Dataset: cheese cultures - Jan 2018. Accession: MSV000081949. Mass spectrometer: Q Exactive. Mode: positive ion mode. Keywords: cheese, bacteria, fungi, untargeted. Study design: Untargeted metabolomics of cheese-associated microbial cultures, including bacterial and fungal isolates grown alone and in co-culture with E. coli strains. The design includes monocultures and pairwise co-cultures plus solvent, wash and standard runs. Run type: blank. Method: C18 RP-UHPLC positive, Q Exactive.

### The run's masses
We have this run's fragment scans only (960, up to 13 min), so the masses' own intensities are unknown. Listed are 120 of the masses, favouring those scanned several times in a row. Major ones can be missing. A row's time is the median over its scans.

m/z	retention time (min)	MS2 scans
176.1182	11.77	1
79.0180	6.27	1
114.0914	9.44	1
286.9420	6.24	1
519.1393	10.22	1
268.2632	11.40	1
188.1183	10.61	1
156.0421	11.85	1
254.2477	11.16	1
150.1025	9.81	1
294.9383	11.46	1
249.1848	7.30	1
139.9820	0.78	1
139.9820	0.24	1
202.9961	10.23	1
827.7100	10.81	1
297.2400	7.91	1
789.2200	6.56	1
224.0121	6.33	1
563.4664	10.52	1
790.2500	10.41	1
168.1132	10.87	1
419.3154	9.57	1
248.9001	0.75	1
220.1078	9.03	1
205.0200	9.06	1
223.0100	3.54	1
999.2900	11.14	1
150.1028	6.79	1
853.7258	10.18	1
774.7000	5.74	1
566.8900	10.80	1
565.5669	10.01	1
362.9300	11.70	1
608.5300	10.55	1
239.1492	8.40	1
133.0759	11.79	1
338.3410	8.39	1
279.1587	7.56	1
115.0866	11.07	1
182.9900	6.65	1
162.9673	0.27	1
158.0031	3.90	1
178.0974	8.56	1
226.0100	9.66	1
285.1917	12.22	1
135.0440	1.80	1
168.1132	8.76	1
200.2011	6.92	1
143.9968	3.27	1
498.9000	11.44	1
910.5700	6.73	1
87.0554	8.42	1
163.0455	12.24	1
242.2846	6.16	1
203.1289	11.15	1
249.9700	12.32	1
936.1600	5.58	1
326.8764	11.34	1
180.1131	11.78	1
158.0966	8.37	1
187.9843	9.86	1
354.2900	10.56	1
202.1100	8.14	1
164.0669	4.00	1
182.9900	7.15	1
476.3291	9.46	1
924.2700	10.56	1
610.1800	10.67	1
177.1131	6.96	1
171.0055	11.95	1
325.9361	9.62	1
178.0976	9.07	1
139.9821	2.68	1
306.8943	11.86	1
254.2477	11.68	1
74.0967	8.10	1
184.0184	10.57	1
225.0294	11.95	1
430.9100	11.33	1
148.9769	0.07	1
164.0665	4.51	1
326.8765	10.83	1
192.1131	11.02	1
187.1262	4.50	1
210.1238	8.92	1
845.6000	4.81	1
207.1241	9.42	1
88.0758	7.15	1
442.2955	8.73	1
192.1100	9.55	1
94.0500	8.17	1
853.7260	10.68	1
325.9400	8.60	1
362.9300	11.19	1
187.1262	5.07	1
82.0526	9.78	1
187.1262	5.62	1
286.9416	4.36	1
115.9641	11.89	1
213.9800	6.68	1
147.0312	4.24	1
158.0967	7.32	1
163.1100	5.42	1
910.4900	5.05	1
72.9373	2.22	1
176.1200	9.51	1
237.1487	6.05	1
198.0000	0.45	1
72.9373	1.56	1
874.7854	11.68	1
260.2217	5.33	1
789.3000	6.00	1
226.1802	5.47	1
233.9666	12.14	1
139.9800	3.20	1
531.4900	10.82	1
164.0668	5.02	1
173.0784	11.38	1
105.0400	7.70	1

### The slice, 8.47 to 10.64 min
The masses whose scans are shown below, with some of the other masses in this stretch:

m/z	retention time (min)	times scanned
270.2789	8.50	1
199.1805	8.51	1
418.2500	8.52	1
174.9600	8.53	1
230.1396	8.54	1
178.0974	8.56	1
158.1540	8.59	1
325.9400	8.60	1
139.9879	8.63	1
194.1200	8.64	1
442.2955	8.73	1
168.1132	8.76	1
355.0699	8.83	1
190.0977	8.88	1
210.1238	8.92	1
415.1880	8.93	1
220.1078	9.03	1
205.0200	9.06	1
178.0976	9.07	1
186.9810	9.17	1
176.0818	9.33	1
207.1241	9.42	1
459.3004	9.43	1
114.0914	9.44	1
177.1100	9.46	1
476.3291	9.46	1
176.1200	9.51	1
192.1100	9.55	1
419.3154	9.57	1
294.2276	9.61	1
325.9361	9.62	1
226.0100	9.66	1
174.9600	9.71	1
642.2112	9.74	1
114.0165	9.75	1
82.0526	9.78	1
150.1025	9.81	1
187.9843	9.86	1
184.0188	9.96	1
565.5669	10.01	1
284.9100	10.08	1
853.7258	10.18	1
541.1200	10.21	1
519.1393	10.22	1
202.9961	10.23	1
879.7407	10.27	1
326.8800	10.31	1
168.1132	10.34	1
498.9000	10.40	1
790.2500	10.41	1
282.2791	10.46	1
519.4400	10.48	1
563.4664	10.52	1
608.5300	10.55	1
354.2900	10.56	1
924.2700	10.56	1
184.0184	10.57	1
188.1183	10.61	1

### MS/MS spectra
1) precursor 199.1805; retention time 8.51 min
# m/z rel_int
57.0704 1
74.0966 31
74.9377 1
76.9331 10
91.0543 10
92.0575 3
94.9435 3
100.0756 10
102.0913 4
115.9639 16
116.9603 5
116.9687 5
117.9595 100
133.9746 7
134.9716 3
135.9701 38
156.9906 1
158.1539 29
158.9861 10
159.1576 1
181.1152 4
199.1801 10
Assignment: Best ion formula, uncertain: C11H23N2O+. Much of the strong signal is not assigned to this ion.

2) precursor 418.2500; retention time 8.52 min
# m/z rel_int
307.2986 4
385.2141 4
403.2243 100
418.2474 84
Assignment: Best ion formula, uncertain: C26H32N3O2+. This scan alone may not settle the call.

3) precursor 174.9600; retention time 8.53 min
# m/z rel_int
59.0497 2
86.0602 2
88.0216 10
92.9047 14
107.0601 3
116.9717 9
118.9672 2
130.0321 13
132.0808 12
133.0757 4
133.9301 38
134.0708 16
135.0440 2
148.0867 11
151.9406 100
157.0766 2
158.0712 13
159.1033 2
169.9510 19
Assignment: Reads as inorganic or metal-containing ion. This scan alone may not settle the call.

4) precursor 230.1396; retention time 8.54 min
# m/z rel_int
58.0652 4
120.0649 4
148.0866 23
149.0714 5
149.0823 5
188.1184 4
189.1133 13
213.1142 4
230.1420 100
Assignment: Best ion formula, uncertain: C12H16N5+.
Peak assignments:
  58.0652 = C3H8N+ (C9H8N4 lost)
  148.0866 = C8H10N3+ (C4H6N2 lost)
  149.0823 = C7H9N4+ (C5H7N lost)
  188.1184 = C11H14N3+ (CH2N2 lost)
  189.1133 = C10H13N4+ (C2H3N lost)
  213.1142 = C12H13N4+ (NH3 lost)
  230.1420 = C12H16N5+ (precursor)

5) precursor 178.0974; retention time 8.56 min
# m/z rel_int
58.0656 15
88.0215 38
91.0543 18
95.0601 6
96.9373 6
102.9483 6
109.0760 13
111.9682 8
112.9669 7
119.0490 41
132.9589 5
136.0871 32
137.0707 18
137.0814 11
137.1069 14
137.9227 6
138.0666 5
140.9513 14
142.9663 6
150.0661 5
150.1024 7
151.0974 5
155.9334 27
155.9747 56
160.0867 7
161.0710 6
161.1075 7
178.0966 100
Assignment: Best ion formula, uncertain: C9H12N3O+. The call may need more than this one scan.

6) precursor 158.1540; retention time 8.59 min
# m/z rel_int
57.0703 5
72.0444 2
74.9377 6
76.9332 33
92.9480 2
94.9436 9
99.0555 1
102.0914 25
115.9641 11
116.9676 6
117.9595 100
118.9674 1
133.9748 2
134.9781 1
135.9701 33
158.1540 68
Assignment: Best ion formula, uncertain: C9H20NO+. Much of the strong signal is not assigned to this ion.

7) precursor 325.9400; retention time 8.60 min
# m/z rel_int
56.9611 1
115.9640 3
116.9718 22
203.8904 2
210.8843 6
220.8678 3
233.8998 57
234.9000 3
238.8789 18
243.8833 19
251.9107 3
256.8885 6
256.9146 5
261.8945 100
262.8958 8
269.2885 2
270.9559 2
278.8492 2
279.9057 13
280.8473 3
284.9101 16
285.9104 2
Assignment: Reads as inorganic or metal-containing ion.

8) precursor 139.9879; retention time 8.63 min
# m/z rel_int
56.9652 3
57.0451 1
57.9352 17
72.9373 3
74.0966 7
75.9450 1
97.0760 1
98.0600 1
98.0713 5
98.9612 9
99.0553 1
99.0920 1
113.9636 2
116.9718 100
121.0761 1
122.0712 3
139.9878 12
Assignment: Probably not a sample metabolite as such: nickel adduct ion, NiC4H6N2+.

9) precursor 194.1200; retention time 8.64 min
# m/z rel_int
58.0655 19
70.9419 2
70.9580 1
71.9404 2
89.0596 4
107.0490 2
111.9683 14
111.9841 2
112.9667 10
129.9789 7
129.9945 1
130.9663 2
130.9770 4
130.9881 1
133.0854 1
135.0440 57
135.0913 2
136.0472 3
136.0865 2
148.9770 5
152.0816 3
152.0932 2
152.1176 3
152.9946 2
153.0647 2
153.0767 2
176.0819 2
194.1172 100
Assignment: Likely formula C11H15NO2 ([M+H]+, ion C11H16NO2+).
Peak assignments:
  58.0655 = C3H8N+ (C8H8O2 lost)
  107.0490 = C7H7O+ (C4H9NO lost)
  135.0440 = C8H7O2+ (C3H9N lost)
  194.1172 = C11H16NO2+ (precursor)

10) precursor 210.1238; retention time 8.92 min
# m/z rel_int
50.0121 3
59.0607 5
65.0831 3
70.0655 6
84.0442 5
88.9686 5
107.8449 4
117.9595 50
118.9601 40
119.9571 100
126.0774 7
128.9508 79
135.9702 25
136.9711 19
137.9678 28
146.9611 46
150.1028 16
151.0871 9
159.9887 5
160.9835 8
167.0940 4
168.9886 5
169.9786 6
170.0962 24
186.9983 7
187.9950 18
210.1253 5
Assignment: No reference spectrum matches. No formula scored well. Precursor loses C2H4O2 to 150.1028. Small ions: 70.0655 C4H8N+.

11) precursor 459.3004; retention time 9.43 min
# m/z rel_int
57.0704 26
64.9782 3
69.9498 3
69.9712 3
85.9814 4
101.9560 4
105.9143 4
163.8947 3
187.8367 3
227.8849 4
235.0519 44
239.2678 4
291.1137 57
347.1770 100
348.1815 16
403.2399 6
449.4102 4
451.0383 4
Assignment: Likely formula C28H43O3P ([M+H]+, ion C28H44O3P+). Likely class: Benzene and substituted derivatives.
Peak assignments:
  57.0704 = C4H9+
  291.1137 = C16H20O3P+ (C12H24 lost)
  347.1770 = C20H28O3P+ (C8H16 lost)
  403.2399 = C24H36O3P+ (C4H8 lost)
Chance of each structure for C28H43O3P [M+H]+:
  49% bis(2,4-ditert-butylphenyl) hydrogen phosphite, CC(C)(C)c1ccc(OP(O)Oc2ccc(C(C)(C)C)cc2C(C)(C)C)c(C(C)(C)C)c1
  3% bis(3,5-ditert-butylphenyl) hydrogen phosphite, CC(C)(C)c1cc(OP(O)Oc2cc(C(C)(C)C)cc(C(C)(C)C)c2)cc(C(C)(C)C)c1
  3% bis(3,4-ditert-butylphenyl) hydrogen phosphite, CC(C)(C)c1ccc(OP(O)Oc2ccc(C(C)(C)C)c(C(C)(C)C)c2)cc1C(C)(C)C
  45% other

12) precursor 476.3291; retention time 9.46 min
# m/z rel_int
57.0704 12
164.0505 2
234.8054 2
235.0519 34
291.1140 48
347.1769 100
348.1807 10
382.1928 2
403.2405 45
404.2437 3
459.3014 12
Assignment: Comes out with scan 11, and the two masses fit one molecule, C28H43O3P, as [M+H]+ there and [M+NH4]+ here. [M+NH4]+ of C28H43O3P; best candidate, uncertain: bis(2,4-ditert-butylphenyl) hydrogen phosphite, CC(C)(C)c1ccc(OP(O)Oc2ccc(C(C)(C)C)cc2C(C)(C)C)c(C(C)(C)C)c1. Likely class: Benzene and substituted derivatives.
Peak assignments:
  57.0704 = C4H9+
  291.1140 = C16H20O3P+ (C12H27N lost)
  347.1769 = C20H28O3P+ (C8H19N lost)
  403.2405 = C24H36O3P+ (C4H11N lost)
  459.3014 = C28H44O3P+ (NH3 lost)
Chance of each structure for C28H43O3P [M+NH4]+:
  58% bis(2,4-ditert-butylphenyl) hydrogen phosphite, CC(C)(C)c1ccc(OP(O)Oc2ccc(C(C)(C)C)cc2C(C)(C)C)c(C(C)(C)C)c1
  42% other

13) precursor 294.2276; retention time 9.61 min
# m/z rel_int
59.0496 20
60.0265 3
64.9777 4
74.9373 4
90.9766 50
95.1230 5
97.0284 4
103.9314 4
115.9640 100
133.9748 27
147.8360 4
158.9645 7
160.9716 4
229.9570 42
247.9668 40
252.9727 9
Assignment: Reads as inorganic or metal-containing ion.

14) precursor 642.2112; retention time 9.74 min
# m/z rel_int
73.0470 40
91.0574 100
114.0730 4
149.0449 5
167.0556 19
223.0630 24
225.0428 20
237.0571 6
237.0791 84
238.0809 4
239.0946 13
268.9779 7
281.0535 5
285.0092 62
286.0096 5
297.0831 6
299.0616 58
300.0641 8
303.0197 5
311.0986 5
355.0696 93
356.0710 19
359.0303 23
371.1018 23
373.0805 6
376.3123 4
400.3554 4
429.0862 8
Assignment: Reads as siloxane background ion.

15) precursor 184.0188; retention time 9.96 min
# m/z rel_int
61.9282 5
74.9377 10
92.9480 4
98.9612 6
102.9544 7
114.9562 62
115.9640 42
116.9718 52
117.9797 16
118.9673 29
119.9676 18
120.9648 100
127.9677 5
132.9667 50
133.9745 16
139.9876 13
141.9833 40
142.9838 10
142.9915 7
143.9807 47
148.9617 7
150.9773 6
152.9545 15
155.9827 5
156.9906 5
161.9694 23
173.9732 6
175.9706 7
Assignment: Reads as inorganic or metal-containing ion.

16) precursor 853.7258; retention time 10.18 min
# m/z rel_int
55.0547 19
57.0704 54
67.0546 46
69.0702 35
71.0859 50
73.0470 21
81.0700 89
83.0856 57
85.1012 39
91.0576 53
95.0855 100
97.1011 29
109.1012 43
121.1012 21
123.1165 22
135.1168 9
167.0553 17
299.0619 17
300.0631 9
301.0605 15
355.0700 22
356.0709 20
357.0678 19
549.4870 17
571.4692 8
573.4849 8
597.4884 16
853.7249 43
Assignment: Likely formula C53H98O6 ([M+Na]+, ion C53H98NaO6+). Likely class: Glycerolipids.
Peak assignments:
  55.0547 = C4H7+
  57.0704 = C4H9+
  67.0546 = C5H7+
  69.0702 = C5H9+
  71.0859 = C5H11+
  81.0700 = C6H9+
  83.0856 = C6H11+
  85.1012 = C6H13+
  95.0855 = C7H11+
  97.1011 = C7H13+
  109.1012 = C8H13+
  121.1012 = C9H13+
  123.1165 = C9H15+
  135.1168 = C10H15+
  167.0553 = C5H11O6+
  597.4884 = C37H66NaO4+
  853.7249 = C53H98NaO6+ (precursor)

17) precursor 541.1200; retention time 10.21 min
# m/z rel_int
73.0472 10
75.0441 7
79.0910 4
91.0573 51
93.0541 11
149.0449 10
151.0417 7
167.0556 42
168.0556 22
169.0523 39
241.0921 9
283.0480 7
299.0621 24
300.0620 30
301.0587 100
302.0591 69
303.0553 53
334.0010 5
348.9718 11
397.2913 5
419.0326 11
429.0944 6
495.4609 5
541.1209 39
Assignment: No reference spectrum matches. No formula scored well. Small ions: 93.0541 C3H9O3+, 75.0441 C3H7O2+.

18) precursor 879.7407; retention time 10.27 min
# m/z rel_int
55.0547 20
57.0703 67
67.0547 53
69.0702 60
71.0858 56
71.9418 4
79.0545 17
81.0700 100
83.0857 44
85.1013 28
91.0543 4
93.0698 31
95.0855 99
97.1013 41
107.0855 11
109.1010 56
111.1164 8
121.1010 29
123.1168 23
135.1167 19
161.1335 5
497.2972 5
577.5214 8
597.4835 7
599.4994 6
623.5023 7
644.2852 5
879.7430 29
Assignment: Likely formula C55H100O6 ([M+Na]+, ion C55H100NaO6+). Likely class: Glycerolipids.
Peak assignments:
  55.0547 = C4H7+
  57.0703 = C4H9+
  67.0547 = C5H7+
  69.0702 = C5H9+
  71.0858 = C5H11+
  79.0545 = C6H7+
  81.0700 = C6H9+
  83.0857 = C6H11+
  85.1013 = C6H13+
  91.0543 = C7H7+
  93.0698 = C7H9+
  95.0855 = C7H11+
  97.1013 = C7H13+
  107.0855 = C8H11+
  109.1010 = C8H13+
  111.1164 = C8H15+
  121.1010 = C9H13+
  123.1168 = C9H15+
  135.1167 = C10H15+
  161.1335 = C12H17+
  623.5023 = C39H68NaO4+
  879.7430 = C55H100NaO6+ (precursor)

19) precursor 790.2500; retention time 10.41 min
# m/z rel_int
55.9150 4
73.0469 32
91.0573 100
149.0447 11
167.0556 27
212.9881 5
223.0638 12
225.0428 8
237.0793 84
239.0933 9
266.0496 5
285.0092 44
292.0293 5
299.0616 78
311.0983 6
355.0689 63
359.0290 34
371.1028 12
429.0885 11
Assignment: Reads as siloxane background ion.

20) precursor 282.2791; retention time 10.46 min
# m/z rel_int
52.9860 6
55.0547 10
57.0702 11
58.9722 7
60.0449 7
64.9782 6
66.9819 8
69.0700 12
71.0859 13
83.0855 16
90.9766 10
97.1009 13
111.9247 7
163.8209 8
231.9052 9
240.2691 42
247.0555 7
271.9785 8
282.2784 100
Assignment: Likely formula C18H35NO ([M+H]+, ion C18H36NO+).
Peak assignments:
  55.0547 = C4H7+
  57.0702 = C4H9+
  60.0449 = C2H6NO+
  69.0700 = C5H9+
  71.0859 = C5H11+
  83.0855 = C6H11+ (C12H25NO lost)
  97.1009 = C7H13+ (C11H23NO lost)
  240.2691 = C16H34N+ (C2H2O lost)
  282.2784 = C18H36NO+ (precursor)

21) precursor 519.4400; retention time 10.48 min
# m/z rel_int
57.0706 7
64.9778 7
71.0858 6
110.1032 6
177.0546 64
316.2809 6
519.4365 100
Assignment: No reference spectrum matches. No formula scored well. Small ions: 71.0858 C5H11+, 57.0706 C4H9+.

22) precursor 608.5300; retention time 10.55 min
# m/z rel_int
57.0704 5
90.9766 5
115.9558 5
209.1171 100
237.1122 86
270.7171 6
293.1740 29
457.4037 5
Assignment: Best ion formula, uncertain: C37H70NO5+.
Peak assignments:
  57.0704 = C4H9+
  209.1171 = C12H17O3+
  237.1122 = C13H17O4+
  293.1740 = C17H25O4+

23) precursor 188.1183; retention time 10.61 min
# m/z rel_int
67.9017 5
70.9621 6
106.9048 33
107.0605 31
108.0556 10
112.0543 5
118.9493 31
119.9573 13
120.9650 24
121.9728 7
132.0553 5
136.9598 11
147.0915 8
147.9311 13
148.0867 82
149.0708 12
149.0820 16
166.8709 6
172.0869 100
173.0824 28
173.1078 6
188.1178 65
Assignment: Best ion formula, uncertain: C11H14N3+. The call may need more than this one scan.
Peak assignments:
  107.0605 = C6H7N2+ (C5H7N lost)
  108.0556 = C5H6N3+ (C6H8 lost)
  132.0553 = C7H6N3+ (C4H8 lost)
  147.0915 = C9H11N2+ (C2H3N lost)
  148.0867 = C8H10N3+ (C3H4 lost)
  172.0869 = C10H10N3+ (CH4 lost)
  188.1178 = C11H14N3+ (precursor)

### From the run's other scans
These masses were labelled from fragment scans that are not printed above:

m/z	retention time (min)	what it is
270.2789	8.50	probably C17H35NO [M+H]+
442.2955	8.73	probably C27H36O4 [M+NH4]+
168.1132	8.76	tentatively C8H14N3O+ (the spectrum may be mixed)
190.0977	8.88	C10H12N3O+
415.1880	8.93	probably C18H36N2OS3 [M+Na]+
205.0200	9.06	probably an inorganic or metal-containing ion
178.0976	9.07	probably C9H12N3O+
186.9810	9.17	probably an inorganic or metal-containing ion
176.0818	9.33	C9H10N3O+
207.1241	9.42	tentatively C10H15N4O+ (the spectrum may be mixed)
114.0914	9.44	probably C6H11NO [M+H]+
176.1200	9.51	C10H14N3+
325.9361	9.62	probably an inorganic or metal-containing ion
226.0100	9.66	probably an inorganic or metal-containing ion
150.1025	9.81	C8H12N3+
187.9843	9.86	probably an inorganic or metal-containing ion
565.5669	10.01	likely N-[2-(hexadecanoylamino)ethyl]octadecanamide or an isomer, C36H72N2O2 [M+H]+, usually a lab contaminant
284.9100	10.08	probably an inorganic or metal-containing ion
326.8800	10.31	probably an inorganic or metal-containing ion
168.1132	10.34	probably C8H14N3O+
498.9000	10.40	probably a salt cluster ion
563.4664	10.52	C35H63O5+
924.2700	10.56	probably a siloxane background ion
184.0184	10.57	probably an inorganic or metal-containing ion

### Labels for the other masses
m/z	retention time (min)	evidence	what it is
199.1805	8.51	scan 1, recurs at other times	tentatively C11H23N2O+ (the spectrum may be mixed) (perhaps background, or a peak's tail)
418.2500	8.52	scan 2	tentatively C26H32N3O2+
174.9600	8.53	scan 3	probably an inorganic or metal-containing ion
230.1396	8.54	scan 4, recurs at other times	tentatively C12H16N5+ (perhaps background, or a peak's tail)
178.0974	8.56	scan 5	tentatively C9H12N3O+
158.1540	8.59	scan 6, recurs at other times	tentatively C9H20NO+ (the spectrum may be mixed) (perhaps background, or a peak's tail)
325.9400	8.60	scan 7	probably an inorganic or metal-containing ion
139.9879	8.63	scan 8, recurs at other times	probably a nickel adduct ion (perhaps background, or a peak's tail)
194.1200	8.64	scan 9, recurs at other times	probably C11H15NO2 [M+H]+ (perhaps background, or a peak's tail)
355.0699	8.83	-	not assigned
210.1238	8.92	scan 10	not assigned
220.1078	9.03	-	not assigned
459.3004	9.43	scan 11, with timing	probably [M+H]+ of the molecule that gives 476.3291 (C28H43O3P), usually a lab contaminant
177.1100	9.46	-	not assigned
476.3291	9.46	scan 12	tentatively bis(2,4-ditert-butylphenyl) hydrogen phosphite, C28H43O3P [M+NH4]+, usually a lab contaminant
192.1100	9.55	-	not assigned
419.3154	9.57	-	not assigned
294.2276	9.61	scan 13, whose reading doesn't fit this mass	not assigned
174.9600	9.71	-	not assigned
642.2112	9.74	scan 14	probably a siloxane background ion
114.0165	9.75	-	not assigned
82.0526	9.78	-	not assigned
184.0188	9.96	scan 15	probably an inorganic or metal-containing ion
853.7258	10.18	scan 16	probably C53H98O6 [M+Na]+
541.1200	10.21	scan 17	not assigned
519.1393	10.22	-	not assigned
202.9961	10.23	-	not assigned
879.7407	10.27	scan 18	probably C55H100O6 [M+Na]+
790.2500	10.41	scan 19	probably a siloxane background ion
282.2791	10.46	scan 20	probably C18H35NO [M+H]+
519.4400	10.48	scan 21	not assigned
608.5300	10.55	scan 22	tentatively C37H70NO5+
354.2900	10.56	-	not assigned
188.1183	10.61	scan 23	tentatively C11H14N3+

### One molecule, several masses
- At 9.46 min, 2 masses probably come from one molecule, tentatively bis(2,4-ditert-butylphenyl) hydrogen phosphite (C28H43O3P), usually a lab contaminant: 476.3291 [M+NH4]+ and 459.3004 [M+H]+.